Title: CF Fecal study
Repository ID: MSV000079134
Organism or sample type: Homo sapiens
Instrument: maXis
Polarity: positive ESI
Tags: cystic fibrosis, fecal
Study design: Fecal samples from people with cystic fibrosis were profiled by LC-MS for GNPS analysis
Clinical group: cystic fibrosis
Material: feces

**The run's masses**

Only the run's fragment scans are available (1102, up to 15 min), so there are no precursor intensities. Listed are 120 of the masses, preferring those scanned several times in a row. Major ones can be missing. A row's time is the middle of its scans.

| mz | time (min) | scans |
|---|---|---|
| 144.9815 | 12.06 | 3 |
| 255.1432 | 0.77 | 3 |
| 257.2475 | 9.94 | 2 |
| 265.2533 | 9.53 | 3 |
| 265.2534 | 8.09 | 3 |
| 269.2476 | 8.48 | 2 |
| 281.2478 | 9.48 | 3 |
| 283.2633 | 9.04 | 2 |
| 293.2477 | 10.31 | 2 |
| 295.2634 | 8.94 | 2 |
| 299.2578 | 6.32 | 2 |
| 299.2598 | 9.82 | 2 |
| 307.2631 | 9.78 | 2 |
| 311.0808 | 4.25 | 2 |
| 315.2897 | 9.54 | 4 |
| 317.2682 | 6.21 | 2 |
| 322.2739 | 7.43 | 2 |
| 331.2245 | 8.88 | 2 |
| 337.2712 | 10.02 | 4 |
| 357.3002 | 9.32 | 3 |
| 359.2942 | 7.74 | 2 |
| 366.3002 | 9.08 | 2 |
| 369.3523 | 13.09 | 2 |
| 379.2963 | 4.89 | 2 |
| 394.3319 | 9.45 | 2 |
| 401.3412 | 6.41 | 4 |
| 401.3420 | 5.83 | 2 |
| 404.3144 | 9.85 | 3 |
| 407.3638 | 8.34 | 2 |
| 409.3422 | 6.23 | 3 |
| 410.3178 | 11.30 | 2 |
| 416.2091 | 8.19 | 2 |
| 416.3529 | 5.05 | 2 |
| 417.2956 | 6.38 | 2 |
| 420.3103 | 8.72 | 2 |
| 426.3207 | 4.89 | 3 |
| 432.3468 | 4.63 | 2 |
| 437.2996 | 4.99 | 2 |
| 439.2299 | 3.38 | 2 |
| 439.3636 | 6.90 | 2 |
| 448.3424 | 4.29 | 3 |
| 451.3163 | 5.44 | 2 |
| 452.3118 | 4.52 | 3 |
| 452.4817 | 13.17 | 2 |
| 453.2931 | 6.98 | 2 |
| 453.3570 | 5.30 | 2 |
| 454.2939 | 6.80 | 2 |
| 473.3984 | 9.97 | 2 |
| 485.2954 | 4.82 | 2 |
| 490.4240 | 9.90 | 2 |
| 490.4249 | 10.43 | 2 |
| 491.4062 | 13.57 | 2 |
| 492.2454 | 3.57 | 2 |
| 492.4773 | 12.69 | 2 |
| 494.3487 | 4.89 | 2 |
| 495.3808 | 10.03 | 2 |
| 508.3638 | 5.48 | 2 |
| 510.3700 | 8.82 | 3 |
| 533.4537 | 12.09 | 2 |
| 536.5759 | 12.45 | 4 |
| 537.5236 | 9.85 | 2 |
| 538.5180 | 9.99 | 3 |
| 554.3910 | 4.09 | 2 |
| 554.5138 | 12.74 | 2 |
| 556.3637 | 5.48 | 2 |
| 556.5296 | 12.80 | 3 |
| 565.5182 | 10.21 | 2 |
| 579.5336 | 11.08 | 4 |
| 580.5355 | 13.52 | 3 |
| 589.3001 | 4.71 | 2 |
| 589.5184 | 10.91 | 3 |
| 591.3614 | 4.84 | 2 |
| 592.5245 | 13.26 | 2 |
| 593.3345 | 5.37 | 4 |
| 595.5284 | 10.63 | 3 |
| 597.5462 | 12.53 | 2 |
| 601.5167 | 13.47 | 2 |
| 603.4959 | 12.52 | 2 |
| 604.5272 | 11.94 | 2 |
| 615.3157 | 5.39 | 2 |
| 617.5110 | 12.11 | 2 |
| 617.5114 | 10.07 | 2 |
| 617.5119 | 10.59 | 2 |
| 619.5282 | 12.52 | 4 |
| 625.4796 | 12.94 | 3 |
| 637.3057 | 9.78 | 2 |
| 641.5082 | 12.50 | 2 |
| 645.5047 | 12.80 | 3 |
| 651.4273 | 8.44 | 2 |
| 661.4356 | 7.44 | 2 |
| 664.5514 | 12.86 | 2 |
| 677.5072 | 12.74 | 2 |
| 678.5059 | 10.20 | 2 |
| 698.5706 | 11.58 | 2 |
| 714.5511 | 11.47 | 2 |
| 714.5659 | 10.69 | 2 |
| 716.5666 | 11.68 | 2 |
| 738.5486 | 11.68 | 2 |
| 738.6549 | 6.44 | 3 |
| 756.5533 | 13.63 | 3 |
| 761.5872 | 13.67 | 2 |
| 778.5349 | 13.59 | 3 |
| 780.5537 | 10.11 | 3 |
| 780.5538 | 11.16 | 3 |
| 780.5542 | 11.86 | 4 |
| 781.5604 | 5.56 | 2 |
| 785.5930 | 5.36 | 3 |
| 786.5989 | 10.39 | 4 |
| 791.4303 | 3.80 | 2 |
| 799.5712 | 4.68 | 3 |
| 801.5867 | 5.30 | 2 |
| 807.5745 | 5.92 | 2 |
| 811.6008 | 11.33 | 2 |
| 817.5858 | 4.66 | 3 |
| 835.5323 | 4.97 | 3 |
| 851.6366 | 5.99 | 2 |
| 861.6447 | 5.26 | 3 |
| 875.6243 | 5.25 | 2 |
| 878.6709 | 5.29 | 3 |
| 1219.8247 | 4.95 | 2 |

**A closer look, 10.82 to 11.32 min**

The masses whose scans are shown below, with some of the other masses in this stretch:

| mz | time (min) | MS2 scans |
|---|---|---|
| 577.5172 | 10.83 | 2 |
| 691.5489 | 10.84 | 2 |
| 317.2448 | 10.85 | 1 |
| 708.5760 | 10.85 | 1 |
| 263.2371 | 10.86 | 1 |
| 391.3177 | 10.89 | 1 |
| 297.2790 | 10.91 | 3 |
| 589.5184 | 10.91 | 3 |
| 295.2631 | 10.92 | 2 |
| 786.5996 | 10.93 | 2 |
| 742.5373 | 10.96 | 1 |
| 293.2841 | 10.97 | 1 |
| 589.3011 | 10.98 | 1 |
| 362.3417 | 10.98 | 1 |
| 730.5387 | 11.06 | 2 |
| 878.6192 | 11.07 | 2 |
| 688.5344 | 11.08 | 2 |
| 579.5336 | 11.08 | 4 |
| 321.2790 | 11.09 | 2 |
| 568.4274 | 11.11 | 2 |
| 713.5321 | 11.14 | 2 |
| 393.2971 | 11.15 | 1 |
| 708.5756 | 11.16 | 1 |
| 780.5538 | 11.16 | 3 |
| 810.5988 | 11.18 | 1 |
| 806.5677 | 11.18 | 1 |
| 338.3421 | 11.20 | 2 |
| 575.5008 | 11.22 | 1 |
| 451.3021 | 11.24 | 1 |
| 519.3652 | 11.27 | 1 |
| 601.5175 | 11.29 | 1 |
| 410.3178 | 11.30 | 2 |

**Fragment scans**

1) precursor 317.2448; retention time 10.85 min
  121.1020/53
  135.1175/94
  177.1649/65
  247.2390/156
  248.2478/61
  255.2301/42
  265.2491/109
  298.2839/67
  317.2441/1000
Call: Tentatively the lipid FA 18:2 methyl ester (C19H34O2, [M+Na]+).

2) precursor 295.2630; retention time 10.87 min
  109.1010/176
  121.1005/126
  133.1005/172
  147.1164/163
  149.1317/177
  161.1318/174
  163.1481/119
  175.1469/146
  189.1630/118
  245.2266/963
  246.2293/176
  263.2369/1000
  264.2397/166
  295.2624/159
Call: Comes out with scan 1, and together they fit one molecule, C19H34O2, as [M+Na]+ there and [M+H]+ here. So this ion is probably C19H35O2+.
Assigned peaks: 109.1010: C8H13+ loss of C11H22O2 | 121.1005: C9H13+ loss of C10H22O2 | 133.1005: C10H13+ | 147.1164: C11H15+ | 149.1317: C11H17+ loss of C8H18O2 | 161.1318: C12H17+ | 163.1481: C12H19+ loss of C7H16O2 | 245.2266: C18H29+ | 263.2369: C18H31O+ loss of CH4O | 295.2624: precursor

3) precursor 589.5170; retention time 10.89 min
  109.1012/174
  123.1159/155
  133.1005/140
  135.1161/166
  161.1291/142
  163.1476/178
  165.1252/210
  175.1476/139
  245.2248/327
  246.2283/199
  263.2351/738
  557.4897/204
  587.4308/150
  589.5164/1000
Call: Best ion formula, uncertain: C38H69O4+.
Assigned peaks: 109.1012: C8H13+ | 123.1159: C9H15+ | 133.1005: C10H13+ | 135.1161: C10H15+ | 163.1476: C12H19+ | 175.1476: C13H19+ | 245.2248: C18H29+ | 263.2351: C18H31O+ | 557.4897: C37H65O3+ loss of CH4O | 589.5164: precursor

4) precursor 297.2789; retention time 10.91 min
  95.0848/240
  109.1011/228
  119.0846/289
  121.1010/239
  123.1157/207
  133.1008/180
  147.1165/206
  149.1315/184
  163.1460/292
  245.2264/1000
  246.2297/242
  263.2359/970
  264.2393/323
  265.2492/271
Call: Ion formula C19H37O2+; adduct and structure open.
Assigned peaks: 95.0848: C7H11+ | 109.1011: C8H13+ loss of C11H24O2 | 119.0846: C9H11+ | 121.1010: C9H13+ | 123.1157: C9H15+ loss of C10H22O2 | 133.1008: C10H13+ | 147.1165: C11H15+ | 149.1315: C11H17+ | 245.2264: C18H29+ | 263.2359: C18H31O+

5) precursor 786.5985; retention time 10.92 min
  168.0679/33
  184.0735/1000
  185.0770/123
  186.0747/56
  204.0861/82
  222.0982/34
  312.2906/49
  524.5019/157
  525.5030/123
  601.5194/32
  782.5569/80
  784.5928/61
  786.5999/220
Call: [M+H]+ of PC 36:2, C44H84NO8P (rule-based lipid annotation).
Assigned peaks: 184.0735: C5H15NO4P+ | 186.0747: C8H12NO4+ | 204.0861: C8H14NO5+ | 312.2906: C19H38NO2+ | 524.5019: C33H66NO3+ | 525.5030: C37H65O+

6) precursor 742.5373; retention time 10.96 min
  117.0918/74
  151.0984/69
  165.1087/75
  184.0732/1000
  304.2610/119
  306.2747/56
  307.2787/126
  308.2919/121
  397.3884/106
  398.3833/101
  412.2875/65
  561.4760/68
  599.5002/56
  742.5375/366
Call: Best ion formula, uncertain: C41H77NO8P+. Likely class: Glycerophospholipids.
Assigned peaks: 184.0732: C5H15NO4P+ | 304.2610: C20H34NO+ | 599.5002: C39H67O4+ | 742.5375: precursor

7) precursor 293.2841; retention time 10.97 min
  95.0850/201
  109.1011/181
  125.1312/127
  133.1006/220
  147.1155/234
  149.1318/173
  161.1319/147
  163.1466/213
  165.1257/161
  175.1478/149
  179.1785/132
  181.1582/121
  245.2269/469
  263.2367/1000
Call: Ion formula C20H37O+; adduct and structure open.
Assigned peaks: 95.0850: C7H11+ loss of C13H26O | 109.1011: C8H13+ loss of C12H24O | 125.1312: C9H17+ loss of C11H20O | 133.1006: C10H13+ | 147.1155: C11H15+ | 149.1318: C11H17+ loss of C9H20O | 161.1319: C12H17+ | 179.1785: C13H23+ loss of C7H14O | 181.1582: C12H21O+ loss of C8H16 | 245.2269: C18H29+ | 263.2367: C18H31O+ loss of C2H6

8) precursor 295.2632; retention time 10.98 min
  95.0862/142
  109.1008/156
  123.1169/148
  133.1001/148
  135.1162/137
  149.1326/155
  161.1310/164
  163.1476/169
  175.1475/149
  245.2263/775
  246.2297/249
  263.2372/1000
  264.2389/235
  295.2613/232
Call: Appears at about the same time as scan 1, and together they fit one molecule, C19H34O2, as [M+Na]+ there and [M+H]+ here. Tentatively the lipid FA 18:2 methyl ester (C19H34O2, [M+H]+).
Assigned peaks: 95.0862: C7H11+ | 109.1008: C8H13+ loss of C11H22O2 | 123.1169: C9H15+ loss of C10H20O2 | 133.1001: C10H13+ | 135.1162: C10H15+ loss of C9H20O2 | 149.1326: C11H17+ loss of C8H18O2 | 163.1476: C12H19+ loss of C7H16O2 | 245.2263: C18H29+ | 263.2372: C18H31O+ loss of CH4O | 295.2613: precursor

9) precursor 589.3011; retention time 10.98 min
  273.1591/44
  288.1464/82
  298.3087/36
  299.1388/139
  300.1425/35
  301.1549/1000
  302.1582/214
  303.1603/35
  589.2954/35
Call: Ion C33H41N4O6+, likely [M+H]+ of C33H40N4O6; structure open. Likely class: Tetrapyrroles and derivatives.
Possible structures for C33H40N4O6 [M+H]+ (probability): CCC1=C(C)C(=Cc2[nH]c(Cc3[nH]c(C=C4NC(=O)C(CC)=C4C)c(C)c3CCC(=O)O)c(CCC(=O)O)c2C)NC1=O (0.25) | CCC1=C(C)C(=Cc2[nH]c(Cc3[nH]c(C=C4NC(=O)C(C)=C4CC)c(C)c3CCC(=O)O)c(CCC(=O)O)c2C)NC1=O (0.20) | CCC1=C(C)C(=O)N=C1Cc1[nH]c(Cc2[nH]c(CC3=NC(=O)C(C)=C3CC)c(C)c2CCC(=O)O)c(CCC(=O)O)c1C (0.06) | CCC1=C(C)C(=O)NC1=Cc1[nH]c(Cc2[nH]c(CC3=NC(=O)C(C)=C3CC)c(CCC(=O)O)c2C)c(C)c1CCC(=O)O (0.04) | other (0.45)
Assigned peaks: 273.1591: C16H21N2O2+ | 299.1388: C17H19N2O3+ | 301.1549: C17H21N2O3+ | 589.2954: precursor

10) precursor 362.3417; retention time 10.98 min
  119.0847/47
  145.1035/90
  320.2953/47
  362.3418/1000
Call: Best ion formula, uncertain: C24H44NO+.
Possible structures for C24H43NO [M+H]+ (probability): 2-aminotetracosa-3,5,7,9-tetraen-1-ol, CCCCCCCCCCCCCCC=CC=CC=CC=CC(N)CO (0.07) | CN(C)C1CC2C(C3CCCCC3)C(O)(C3CCCCC3)C1(C)C2(C)C (0.03) | C=C(C=CC(=CC)C1CCCCCCCC1)C(O)N(C)CCC(C)CC (0.03) | other (0.87)
Assigned peaks: 119.0847: C9H11+ | 320.2953: C21H38NO+ loss of C3H6 | 362.3418: precursor

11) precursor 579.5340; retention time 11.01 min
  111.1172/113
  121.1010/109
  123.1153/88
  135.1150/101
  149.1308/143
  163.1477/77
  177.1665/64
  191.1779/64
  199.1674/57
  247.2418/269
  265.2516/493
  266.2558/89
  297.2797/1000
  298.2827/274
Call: Best ion formula, uncertain: C37H71O4+.
Assigned peaks: 111.1172: C8H15+ | 121.1010: C9H13+ | 163.1477: C12H19+ | 191.1779: C14H23+ | 247.2418: C18H31+ | 265.2516: C18H33O+ | 297.2797: C19H37O2+

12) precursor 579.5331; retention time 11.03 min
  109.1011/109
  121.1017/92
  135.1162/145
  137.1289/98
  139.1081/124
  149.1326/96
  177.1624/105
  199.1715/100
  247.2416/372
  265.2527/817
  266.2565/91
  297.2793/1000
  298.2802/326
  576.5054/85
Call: Best ion formula, uncertain: C37H71O4+.
Assigned peaks: 109.1011: C8H13+ | 121.1017: C9H13+ | 135.1162: C10H15+ | 149.1326: C11H17+ | 177.1624: C13H21+ | 247.2416: C18H31+ | 265.2527: C18H33O+ | 297.2793: C19H37O2+

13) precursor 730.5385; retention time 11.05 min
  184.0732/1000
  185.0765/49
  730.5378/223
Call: Ion C40H77NO8P+, likely [M+H]+ of C40H76NO8P; structure open. Likely class: Glycerophospholipids.
Assigned peaks: 184.0732: C5H15NO4P+ | 730.5378: precursor

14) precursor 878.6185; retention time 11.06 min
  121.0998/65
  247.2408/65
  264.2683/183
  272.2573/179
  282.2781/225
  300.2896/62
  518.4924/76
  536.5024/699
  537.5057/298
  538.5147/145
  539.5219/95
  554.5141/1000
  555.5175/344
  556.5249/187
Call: Tentatively the lipid Hex2Cer 34:1;O3 (C46H87NO14, [M+H]+).
Assigned peaks: 247.2408: C18H31+ | 264.2683: C18H34N+ | 272.2573: C16H34NO2+ | 282.2781: C18H36NO+ | 300.2896: C18H38NO2+ | 518.4924: C34H64NO2+ | 536.5024: C34H66NO3+ | 554.5141: C34H68NO4+

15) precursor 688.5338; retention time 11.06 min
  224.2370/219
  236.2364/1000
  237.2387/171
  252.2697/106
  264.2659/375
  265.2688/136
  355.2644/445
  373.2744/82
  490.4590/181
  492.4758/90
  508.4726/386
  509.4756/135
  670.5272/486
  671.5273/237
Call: Likely the lipid HexCer 32:1;O3 (C38H73NO9, [M+H]+).
Assigned peaks: 224.2370: C15H30N+ | 236.2364: C16H30N+ | 373.2744: C24H37O3+ | 490.4590: C32H60NO2+ loss of C6H14O7 | 492.4758: C32H62NO2+ loss of C6H12O7 | 508.4726: C32H62NO3+ loss of C6H12O6 | 670.5272: C38H72NO8+ loss of H2O

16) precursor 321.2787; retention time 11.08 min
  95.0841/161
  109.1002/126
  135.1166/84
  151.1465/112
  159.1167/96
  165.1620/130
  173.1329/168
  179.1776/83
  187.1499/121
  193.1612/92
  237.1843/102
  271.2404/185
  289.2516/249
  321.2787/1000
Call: Ion C21H37O2+, likely [M+H]+ of C21H36O2; structure open. Likely class: Fatty Acyls.
Assigned peaks: 109.1002: C8H13+ | 135.1166: C10H15+ loss of C11H22O2 | 159.1167: C12H15+ | 173.1329: C13H17+ | 237.1843: C15H25O2+ loss of C6H12 | 271.2404: C20H31+ | 289.2516: C20H33O+ loss of CH4O | 321.2787: precursor

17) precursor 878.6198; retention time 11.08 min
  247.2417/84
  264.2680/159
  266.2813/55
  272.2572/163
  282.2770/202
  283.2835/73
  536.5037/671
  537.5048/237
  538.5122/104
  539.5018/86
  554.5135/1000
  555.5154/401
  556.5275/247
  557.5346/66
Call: Tentatively the lipid Hex2Cer 34:1;O3 (C46H87NO14, [M+H]+).
Assigned peaks: 247.2417: C18H31+ | 264.2680: C18H34N+ | 272.2572: C16H34NO2+ | 282.2770: C18H36NO+ | 536.5037: C34H66NO3+ | 539.5018: C34H67O4+ | 554.5135: C34H68NO4+ | 556.5275: C34H70NO4+

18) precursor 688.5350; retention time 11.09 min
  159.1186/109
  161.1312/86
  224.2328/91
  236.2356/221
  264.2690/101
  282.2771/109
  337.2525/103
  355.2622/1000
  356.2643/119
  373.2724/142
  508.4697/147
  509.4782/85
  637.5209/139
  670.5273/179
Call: Tentatively the lipid HexCer 32:1;O3 (C38H73NO9, [M+H]+).
Assigned peaks: 161.1312: C12H17+ | 236.2356: C16H30N+ | 264.2690: C18H34N+ | 282.2771: C18H36NO+ | 337.2525: C24H33O+ | 355.2622: C24H35O2+ | 373.2724: C24H37O3+ | 508.4697: C32H62NO3+ loss of C6H12O6 | 670.5273: C38H72NO8+ loss of H2O

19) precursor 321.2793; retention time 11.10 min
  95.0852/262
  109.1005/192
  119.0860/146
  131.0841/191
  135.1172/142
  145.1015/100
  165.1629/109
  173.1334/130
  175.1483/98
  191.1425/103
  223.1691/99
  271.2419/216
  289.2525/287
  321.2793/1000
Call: Ion C21H37O2+, likely [M+H]+ of C21H36O2; structure open.
Assigned peaks: 95.0852: C7H11+ | 109.1005: C8H13+ | 119.0860: C9H11+ | 135.1172: C10H15+ loss of C11H22O2 | 145.1015: C11H13+ | 165.1629: C12H21+ loss of C9H16O2 | 175.1483: C13H19+ loss of C8H18O2 | 191.1425: C13H19O+ loss of C8H18O | 223.1691: C14H23O2+ loss of C7H14 | 271.2419: C20H31+ | 289.2525: C20H33O+ loss of CH4O | 321.2793: precursor

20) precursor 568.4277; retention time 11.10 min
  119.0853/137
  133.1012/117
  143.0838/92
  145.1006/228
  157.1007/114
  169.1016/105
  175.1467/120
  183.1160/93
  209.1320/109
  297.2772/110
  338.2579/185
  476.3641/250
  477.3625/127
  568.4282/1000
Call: Mass differences fit C3H9NO2 to 477.3625. Fragments with one fitting formula: 169.1016 C13H13+, 157.1007 C12H13+, 145.1006 C11H13+, 133.1012 C10H13+, 119.0853 C9H11+.

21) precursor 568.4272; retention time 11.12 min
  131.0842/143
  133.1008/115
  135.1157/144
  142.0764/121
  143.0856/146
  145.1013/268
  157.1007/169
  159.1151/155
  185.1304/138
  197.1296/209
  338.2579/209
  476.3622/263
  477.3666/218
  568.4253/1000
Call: Fragments with one fitting formula: 157.1007 C12H13+, 145.1013 C11H13+, 143.0856 C11H11+, 135.1157 C10H15+, 133.1008 C10H13+.

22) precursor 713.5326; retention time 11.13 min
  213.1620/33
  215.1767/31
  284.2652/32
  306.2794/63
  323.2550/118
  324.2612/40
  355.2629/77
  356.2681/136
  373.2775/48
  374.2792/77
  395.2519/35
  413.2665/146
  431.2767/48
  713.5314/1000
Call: Ion C42H74NaO7+, likely [M+Na]+ of C42H74O7; structure open. Another ion of the same compound would help confirm this.
Assigned peaks: 323.2550: C18H36NaO3+ | 355.2629: C24H35O2+ | 413.2665: C24H38NaO4+ | 713.5314: precursor

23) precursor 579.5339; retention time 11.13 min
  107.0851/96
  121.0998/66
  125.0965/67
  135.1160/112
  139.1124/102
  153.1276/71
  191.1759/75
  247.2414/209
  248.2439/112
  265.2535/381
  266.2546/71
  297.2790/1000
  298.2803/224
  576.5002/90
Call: Ion formula C37H71O4+; adduct and structure open. Likely class: Fatty Acyls. This scan alone may not settle the call.
Assigned peaks: 107.0851: C8H11+ | 125.0965: C8H13O+ | 135.1160: C10H15+ | 153.1276: C10H17O+ | 247.2414: C18H31+ | 297.2790: C19H37O2+

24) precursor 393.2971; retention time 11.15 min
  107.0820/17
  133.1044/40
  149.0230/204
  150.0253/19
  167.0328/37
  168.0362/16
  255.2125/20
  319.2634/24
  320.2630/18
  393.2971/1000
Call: Ion C22H42NaO4+, likely [M+Na]+ of C22H42O4; structure open.

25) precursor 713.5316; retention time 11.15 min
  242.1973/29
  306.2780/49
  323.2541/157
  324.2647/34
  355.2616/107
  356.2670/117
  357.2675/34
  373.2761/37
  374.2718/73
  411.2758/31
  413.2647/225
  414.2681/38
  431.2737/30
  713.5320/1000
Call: Ion C42H74NaO7+, likely [M+Na]+ of C42H74O7; structure open. Another ion of the same compound would help confirm this.
Assigned peaks: 323.2541: C18H36NaO3+ | 356.2670: C22H37NaO2+• | 413.2647: C24H38NaO4+ | 431.2737: C24H40NaO5+ | 713.5320: precursor

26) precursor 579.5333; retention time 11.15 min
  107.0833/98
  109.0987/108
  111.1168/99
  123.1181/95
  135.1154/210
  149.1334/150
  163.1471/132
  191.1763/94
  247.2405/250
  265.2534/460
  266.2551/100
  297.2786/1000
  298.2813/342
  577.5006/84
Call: Ion formula C37H71O4+; adduct and structure open. Likely class: Fatty Acyls. This scan alone may not settle the call.
Assigned peaks: 111.1168: C8H15+ | 163.1471: C12H19+ | 247.2405: C18H31+ | 297.2786: C19H37O2+

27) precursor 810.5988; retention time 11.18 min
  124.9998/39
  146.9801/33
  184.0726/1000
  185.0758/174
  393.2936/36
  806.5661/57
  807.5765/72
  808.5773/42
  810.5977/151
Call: Ion C46H85NO8P+, likely [M+H]+ of C46H84NO8P; structure open. Likely class: Glycerophospholipids.
Assigned peaks: 184.0726: C5H15NO4P+ | 810.5977: precursor

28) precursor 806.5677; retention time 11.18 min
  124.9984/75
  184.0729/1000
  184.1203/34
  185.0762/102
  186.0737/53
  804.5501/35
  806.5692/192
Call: Ion C46H81NO8P+, likely [M+H]+ of C46H80NO8P; structure open. Likely class: Glycerophospholipids.
Assigned peaks: 184.0729: C5H15NO4P+ | 806.5692: precursor

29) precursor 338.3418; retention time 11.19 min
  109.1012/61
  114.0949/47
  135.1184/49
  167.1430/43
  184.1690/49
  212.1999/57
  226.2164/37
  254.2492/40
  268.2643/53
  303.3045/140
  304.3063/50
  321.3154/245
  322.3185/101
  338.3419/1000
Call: Likely the lipid FA 22:1 amide (C22H43NO, [M+H]+).
Assigned peaks: 109.1012: C8H13+ | 167.1430: C11H19O+ loss of C11H25N | 184.1690: C11H22NO+ loss of C11H22 | 212.1999: C13H26NO+ loss of C9H18 | 226.2164: C14H28NO+ loss of C8H16 | 268.2643: C17H34NO+ loss of C5H10 | 303.3045: C22H39+ loss of H2O + NH3 | 321.3154: C22H41O+ loss of NH3 | 338.3419: precursor

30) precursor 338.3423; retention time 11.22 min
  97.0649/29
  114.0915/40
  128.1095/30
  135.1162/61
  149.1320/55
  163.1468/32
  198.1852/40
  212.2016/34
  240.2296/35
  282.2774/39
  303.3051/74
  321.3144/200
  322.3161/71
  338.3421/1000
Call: Ion C22H44NO+, likely [M+H]+ of C22H43NO; structure open.
Assigned peaks: 97.0649: C6H9O+ | 114.0915: C6H12NO+ | 135.1162: C10H15+ | 149.1320: C11H17+ | 163.1468: C12H19+ | 198.1852: C12H24NO+ loss of C10H20 | 282.2774: C18H36NO+ loss of C4H8 | 303.3051: C22H39+ loss of H2O + NH3 | 321.3144: C22H41O+ loss of NH3 | 338.3421: precursor

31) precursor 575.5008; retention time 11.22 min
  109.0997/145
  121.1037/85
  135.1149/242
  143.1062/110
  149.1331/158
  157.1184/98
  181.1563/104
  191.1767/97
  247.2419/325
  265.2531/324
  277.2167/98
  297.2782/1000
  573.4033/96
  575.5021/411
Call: Ion C35H68NaO4+, likely [M+Na]+ of C35H68O4; structure open. Likely class: Fatty Acyls. This scan alone may not settle the call.
Possible structures for C35H68O4 [M+Na]+ (probability): 3-hexadecanoyloxypropyl hexadecanoate, CCCCCCCCCCCCCCCC(=O)OCCCOC(=O)CCCCCCCCCCCCCCC (0.05) | 2-hexadecanoyloxypropyl hexadecanoate, CCCCCCCCCCCCCCCC(=O)OCC(C)OC(=O)CCCCCCCCCCCCCCC (0.03) | methyl 18-hexadecanoyloxyoctadecanoate, CCCCCCCCCCCCCCCC(=O)OCCCCCCCCCCCCCCCCCC(=O)OC (0.03) | other (0.89)
Assigned peaks: 143.1062: C8H15O2+ | 149.1331: C11H17+ | 181.1563: C10H22NaO+ | 247.2419: C18H31+ | 265.2531: C18H33O+ | 277.2167: C18H29O2+ | 297.2782: C19H37O2+ | 575.5021: precursor

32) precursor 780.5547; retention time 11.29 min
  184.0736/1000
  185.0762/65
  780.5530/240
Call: Ion C44H79NO8P+, likely [M+H]+ of C44H78NO8P; structure open. Likely class: Glycerophospholipids.
Assigned peaks: 184.0736: C5H15NO4P+ | 780.5530: precursor

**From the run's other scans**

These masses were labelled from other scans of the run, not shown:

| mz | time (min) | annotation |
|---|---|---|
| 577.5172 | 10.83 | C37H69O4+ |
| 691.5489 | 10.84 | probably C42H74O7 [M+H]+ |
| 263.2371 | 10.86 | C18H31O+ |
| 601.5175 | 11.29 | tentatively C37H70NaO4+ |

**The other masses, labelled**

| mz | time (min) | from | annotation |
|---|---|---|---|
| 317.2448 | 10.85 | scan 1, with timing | probably [M+Na]+ of the molecule that gives 295.2631 (tentatively FA 18:2 methyl ester) |
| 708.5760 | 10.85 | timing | probably [M+NH4]+ of the molecule that gives 691.5489 (C42H74O7) |
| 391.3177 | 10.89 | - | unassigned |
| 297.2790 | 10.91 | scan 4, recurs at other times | C19H37O2+ (perhaps background, or a peak's tail) |
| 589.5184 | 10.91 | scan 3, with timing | probably [2M+H]+ of the molecule that gives 295.2631 (tentatively FA 18:2 methyl ester) |
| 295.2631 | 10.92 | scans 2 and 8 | tentatively FA 18:2 methyl ester, C19H34O2 [M+H]+ |
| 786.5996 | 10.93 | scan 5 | PC 36:2, C44H84NO8P [M+H]+ |
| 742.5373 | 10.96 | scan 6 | tentatively C41H77NO8P+ |
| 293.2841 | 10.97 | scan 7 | C20H37O+ |
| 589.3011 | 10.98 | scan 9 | probably C33H40N4O6 [M+H]+ |
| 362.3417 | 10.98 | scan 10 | tentatively C24H44NO+ |
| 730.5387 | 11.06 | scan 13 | probably C40H76NO8P [M+H]+ |
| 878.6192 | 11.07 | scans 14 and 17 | tentatively Hex2Cer 34:1;O3, C46H87NO14 [M+H]+ |
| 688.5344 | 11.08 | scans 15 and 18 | likely HexCer 32:1;O3, C38H73NO9 [M+H]+ |
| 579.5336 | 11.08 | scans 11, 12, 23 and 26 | tentatively C37H71O4+ |
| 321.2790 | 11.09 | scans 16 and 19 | probably C21H36O2 [M+H]+ |
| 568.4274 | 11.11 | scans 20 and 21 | unassigned |
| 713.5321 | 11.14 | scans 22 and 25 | probably C42H74O7 [M+Na]+ |
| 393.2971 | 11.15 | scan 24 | probably C22H42O4 [M+Na]+ |
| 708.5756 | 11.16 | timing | probably [M+NH4]+ of the molecule that gives 713.5321 (C42H74O7) |
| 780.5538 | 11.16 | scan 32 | probably C44H78NO8P [M+H]+ |
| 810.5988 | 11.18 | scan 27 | probably C46H84NO8P [M+H]+ |
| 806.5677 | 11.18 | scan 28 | probably C46H80NO8P [M+H]+ |
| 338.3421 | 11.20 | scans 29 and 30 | likely FA 22:1 amide, C22H43NO [M+H]+, usually a lab contaminant |
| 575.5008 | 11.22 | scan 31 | probably C35H68O4 [M+Na]+ |
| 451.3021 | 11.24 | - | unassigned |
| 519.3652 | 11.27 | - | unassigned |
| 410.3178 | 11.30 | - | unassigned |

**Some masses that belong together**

- At 10.84 min, 2 masses probably come from one molecule, C42H74O7: 691.5489 [M+H]+ and 708.5760 [M+NH4]+.
- At 10.92 min, 3 masses probably come from one molecule, tentatively FA 18:2 methyl ester (C19H34O2): 295.2631 [M+H]+, 317.2448 [M+Na]+ and 589.5184 [2M+H]+.
- At 11.14 min, 2 masses probably come from one molecule, C42H74O7: 713.5321 [M+Na]+ and 708.5756 [M+NH4]+.